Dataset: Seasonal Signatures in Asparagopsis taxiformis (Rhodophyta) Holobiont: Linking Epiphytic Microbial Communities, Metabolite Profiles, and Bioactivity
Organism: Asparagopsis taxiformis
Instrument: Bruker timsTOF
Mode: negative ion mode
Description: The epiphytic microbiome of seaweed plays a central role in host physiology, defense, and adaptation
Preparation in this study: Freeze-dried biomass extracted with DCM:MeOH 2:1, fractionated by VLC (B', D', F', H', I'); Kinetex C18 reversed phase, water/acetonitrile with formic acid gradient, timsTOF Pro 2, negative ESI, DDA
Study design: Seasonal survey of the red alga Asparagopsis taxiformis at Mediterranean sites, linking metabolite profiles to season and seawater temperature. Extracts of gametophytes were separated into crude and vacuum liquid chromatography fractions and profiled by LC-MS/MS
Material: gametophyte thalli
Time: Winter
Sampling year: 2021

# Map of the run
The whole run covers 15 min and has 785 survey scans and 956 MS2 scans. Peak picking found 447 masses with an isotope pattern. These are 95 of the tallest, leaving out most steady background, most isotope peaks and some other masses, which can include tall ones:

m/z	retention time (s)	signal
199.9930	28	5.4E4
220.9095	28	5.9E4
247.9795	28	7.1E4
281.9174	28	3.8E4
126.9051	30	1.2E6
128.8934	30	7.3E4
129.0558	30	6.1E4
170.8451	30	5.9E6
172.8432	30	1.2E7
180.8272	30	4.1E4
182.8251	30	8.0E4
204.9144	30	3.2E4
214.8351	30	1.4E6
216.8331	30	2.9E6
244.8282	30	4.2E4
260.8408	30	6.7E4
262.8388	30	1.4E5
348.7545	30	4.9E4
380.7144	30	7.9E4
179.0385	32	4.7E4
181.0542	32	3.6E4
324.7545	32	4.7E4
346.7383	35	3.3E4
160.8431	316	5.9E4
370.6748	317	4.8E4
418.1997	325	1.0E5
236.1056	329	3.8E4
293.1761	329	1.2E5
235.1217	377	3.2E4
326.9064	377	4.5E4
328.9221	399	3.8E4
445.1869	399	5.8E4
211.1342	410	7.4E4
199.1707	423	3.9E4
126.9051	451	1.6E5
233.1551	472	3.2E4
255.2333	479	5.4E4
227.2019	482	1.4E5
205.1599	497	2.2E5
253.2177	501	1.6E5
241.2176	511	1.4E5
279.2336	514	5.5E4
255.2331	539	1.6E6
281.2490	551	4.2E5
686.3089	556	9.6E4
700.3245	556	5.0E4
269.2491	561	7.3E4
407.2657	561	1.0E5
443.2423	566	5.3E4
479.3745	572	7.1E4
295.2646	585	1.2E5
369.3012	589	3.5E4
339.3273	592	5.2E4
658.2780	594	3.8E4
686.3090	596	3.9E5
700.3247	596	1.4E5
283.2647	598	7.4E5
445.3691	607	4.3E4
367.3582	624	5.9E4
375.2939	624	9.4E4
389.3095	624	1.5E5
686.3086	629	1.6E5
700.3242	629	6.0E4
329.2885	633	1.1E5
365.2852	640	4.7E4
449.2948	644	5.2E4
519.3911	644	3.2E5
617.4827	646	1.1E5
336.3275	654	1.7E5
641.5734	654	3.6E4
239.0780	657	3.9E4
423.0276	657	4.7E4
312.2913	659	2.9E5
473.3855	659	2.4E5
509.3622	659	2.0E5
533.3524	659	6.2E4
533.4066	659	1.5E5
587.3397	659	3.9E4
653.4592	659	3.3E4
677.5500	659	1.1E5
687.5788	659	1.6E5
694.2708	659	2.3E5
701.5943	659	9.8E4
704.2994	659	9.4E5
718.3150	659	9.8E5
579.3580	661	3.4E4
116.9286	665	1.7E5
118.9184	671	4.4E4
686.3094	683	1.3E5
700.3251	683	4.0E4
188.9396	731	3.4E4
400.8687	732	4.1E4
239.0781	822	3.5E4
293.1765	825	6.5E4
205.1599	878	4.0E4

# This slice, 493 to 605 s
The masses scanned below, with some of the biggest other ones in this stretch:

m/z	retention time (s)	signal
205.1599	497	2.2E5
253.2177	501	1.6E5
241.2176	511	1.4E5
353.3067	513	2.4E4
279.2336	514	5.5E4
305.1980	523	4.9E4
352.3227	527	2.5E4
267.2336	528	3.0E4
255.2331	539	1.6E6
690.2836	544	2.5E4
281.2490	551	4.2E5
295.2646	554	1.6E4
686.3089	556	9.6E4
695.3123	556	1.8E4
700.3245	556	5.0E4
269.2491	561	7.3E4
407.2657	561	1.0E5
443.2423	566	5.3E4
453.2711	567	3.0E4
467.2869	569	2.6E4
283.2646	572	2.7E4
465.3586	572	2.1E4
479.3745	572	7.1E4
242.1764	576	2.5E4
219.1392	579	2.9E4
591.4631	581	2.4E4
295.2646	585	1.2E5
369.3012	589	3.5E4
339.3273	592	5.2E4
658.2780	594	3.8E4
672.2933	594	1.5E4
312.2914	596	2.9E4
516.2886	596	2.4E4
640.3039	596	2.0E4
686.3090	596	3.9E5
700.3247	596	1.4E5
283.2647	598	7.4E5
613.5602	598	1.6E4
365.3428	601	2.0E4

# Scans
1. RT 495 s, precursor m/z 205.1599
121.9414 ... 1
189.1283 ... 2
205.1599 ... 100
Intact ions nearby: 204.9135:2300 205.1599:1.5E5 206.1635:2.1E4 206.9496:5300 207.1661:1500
C14H21O-; most likely C14H22O as [M-H]-. No structure assigned. A better scan would help confirm this. (p = 0.86).
Candidates for C14H22O [M-H]-, with the chance of each:
  39% 2,4-di-tert-Butylphenol, CC(C)(C)c1ccc(O)c(C(C)(C)C)c1
  22% 2,6-Di-tert-butylphenol, CC(C)(C)c1cccc(C(C)(C)C)c1O
  13% 2,5-Di-tert-butylphenol, CC(C)(C)c1ccc(C(C)(C)C)c(O)c1
  26% none of these
Annotated peaks:
  205.1599 C14H21O- (precursor)
  189.1283 C13H17O- (CH4 lost)

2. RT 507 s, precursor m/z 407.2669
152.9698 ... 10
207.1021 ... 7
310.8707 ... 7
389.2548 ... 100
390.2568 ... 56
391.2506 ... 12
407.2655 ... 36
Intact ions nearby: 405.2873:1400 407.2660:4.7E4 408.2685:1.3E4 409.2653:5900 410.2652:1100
Best ion formula, uncertain: C20H39O8-. A better scan would help confirm this. (p = 0.80).
Annotated peaks:
  407.2655 C20H39O8- (precursor)
  389.2548 C20H37O7- (H2O lost)
  207.1021 C12H15O3-

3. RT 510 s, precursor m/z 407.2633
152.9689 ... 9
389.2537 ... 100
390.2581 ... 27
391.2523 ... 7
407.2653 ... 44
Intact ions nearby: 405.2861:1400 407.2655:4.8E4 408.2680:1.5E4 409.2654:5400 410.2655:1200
Best ion formula, uncertain: C20H39O8-. A better scan would help confirm this. (p = 0.78).
Annotated peaks:
  407.2653 C20H39O8- (precursor)
  389.2537 C20H37O7- (H2O lost)

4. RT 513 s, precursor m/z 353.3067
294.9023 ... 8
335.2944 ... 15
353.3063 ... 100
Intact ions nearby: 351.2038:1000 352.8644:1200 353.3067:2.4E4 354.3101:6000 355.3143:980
Ion formula C22H41O3-; adduct and structure open. (p = 0.98).
Annotated peaks:
  353.3063 C22H41O3- (precursor)
  335.2944 C22H39O2- (H2O lost)

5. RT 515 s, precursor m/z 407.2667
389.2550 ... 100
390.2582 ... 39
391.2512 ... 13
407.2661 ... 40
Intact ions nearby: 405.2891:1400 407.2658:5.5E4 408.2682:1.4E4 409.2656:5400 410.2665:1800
Best ion formula, uncertain: C20H39O8-. A better scan would help confirm this. (p = 0.79).
Annotated peaks:
  407.2661 C20H39O8- (precursor)
  389.2550 C20H37O7- (H2O lost)

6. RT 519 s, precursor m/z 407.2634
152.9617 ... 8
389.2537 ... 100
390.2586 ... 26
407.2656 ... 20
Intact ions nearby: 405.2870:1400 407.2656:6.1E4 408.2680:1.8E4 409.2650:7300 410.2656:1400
Best ion formula, uncertain: C20H39O8-. A better scan would help confirm this. (p = 0.78).
Annotated peaks:
  407.2656 C20H39O8- (precursor)
  389.2537 C20H37O7- (H2O lost)

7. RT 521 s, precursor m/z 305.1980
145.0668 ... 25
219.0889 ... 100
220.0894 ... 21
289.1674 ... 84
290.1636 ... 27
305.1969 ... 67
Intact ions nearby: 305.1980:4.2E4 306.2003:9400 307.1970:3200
Best ion formula, uncertain: C15H29O6-. A better scan would help confirm this.

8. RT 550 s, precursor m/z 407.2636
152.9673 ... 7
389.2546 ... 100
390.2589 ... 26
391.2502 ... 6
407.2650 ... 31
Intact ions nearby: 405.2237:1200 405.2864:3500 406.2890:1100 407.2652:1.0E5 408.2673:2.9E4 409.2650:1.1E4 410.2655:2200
Best ion formula, uncertain: C20H39O8-. A better scan would help confirm this. (p = 0.90).
Annotated peaks:
  407.2650 C20H39O8- (precursor)
  389.2546 C20H37O7- (H2O lost)

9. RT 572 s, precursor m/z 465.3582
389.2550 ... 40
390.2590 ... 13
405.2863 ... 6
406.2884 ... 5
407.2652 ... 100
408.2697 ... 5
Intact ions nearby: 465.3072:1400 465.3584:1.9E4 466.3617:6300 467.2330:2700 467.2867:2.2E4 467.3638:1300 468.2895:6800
Best ion formula, uncertain: C28H49O5-. This ion alone may not settle the call. Some main peaks are unassigned, so the spectrum may be mixed.

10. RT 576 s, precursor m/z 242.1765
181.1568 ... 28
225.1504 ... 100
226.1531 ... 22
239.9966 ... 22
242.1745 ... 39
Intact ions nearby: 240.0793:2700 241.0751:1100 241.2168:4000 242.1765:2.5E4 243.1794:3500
Ion formula C13H24NO3-; adduct and structure open. A better scan would help confirm this. (p = 0.91).
Candidates for C13H25NO3 [M-H]-, with the chance of each:
  11% 11-acetamidoundecanoic acid, CC(=O)NCCCCCCCCCCC(=O)O
  89% none of these
Annotated peaks:
  242.1745 C13H24NO3- (precursor)
  225.1504 C13H21O3- (NH3 lost)

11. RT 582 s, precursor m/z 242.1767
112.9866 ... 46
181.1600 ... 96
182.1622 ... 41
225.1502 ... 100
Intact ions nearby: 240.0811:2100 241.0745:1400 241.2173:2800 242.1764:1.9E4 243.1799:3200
C13H24NO3-; most likely C13H25NO3 as [M-H]-. No structure assigned. (p = 0.97).
Candidates for C13H25NO3 [M-H]-, with the chance of each:
  18% 13-amino-13-oxotridecanoic acid, NC(=O)CCCCCCCCCCCC(=O)O (in silico)
  82% none of these
Annotated peaks:
  225.1502 C13H21O3- (NH3 lost)
  181.1600 C12H21O- (CH3NO2 lost)

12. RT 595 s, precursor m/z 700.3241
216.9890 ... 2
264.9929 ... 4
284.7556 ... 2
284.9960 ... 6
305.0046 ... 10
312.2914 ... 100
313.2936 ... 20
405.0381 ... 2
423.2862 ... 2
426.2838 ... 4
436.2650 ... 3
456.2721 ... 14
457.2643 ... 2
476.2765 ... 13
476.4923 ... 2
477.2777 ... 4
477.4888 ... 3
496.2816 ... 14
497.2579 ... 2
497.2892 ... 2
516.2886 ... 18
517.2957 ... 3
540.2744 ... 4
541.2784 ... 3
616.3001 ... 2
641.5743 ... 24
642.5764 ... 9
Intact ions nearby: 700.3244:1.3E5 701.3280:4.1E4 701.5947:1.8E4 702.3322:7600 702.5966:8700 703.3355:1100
Candidate ion formulas, none certain: C40H47FN3O5S- 0.14.

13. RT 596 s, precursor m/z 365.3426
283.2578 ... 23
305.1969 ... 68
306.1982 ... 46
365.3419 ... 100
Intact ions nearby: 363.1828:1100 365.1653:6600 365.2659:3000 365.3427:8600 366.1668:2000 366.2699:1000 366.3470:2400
Best ion formula, uncertain: C24H45O2-. The spectrum may be mixed.

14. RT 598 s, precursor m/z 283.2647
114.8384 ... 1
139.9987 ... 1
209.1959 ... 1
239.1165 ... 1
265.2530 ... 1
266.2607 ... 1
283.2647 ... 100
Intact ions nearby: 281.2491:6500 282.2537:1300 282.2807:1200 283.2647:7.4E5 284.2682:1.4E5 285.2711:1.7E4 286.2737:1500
C18H35O2-; most likely C18H36O2 as [M-H]-. No structure assigned.

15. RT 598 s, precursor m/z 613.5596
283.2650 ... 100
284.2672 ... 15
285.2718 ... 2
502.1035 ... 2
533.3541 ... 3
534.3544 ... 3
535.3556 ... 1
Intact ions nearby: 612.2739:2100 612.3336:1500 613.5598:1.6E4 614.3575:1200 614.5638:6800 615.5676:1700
Candidate ion formulas, none certain: C41H73O3- 0.45.

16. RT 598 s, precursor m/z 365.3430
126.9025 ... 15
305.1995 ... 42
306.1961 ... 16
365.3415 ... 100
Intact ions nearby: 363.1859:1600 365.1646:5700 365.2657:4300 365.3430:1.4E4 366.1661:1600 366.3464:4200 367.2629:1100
Ion formula C24H45O2-; adduct and structure open. A better scan would help confirm this.

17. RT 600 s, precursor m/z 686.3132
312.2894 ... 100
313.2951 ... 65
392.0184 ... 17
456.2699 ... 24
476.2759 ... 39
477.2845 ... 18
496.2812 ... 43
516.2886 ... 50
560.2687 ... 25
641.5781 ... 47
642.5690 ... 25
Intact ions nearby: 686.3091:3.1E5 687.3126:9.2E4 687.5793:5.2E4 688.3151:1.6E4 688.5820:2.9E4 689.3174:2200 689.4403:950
No confident match or formula.

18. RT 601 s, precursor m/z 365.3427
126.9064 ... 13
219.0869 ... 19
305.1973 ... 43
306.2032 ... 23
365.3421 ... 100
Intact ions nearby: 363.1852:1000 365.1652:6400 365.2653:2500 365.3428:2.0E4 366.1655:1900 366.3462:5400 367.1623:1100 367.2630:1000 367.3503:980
Best ion formula, uncertain: C24H45O2-.

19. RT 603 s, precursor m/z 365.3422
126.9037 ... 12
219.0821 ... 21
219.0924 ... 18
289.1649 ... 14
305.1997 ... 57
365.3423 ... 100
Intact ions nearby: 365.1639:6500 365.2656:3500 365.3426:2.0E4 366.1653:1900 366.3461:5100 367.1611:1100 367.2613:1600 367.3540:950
Ion formula C24H45O2-; adduct and structure open. A better scan would help confirm this. Some main peaks are unassigned, so the spectrum may be mixed.

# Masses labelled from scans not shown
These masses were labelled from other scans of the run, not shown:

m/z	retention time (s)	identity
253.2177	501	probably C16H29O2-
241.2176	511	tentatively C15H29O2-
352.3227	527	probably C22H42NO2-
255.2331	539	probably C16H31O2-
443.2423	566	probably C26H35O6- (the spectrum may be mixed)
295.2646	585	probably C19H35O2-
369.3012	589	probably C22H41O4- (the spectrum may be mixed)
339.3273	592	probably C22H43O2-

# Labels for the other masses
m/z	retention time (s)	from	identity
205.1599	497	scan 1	probably C14H22O [M-H]-
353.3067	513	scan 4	C22H41O3-
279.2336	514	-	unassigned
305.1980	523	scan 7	tentatively C15H29O6-
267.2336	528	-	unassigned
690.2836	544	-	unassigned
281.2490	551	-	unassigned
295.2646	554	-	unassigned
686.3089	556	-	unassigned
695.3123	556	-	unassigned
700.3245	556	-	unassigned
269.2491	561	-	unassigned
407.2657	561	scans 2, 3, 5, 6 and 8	tentatively C20H39O8-
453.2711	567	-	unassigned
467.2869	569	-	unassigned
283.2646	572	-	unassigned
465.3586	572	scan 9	tentatively C28H49O5- (the spectrum may be mixed)
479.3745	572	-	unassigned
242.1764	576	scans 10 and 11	probably C13H25NO3 [M-H]-
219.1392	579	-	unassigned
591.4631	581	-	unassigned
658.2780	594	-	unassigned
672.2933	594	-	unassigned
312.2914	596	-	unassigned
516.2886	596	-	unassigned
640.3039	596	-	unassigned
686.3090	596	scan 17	unassigned
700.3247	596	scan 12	unassigned
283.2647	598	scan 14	probably C18H36O2 [M-H]-
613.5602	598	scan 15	unassigned
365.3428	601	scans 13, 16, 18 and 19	tentatively C24H45O2- (the spectrum may be mixed)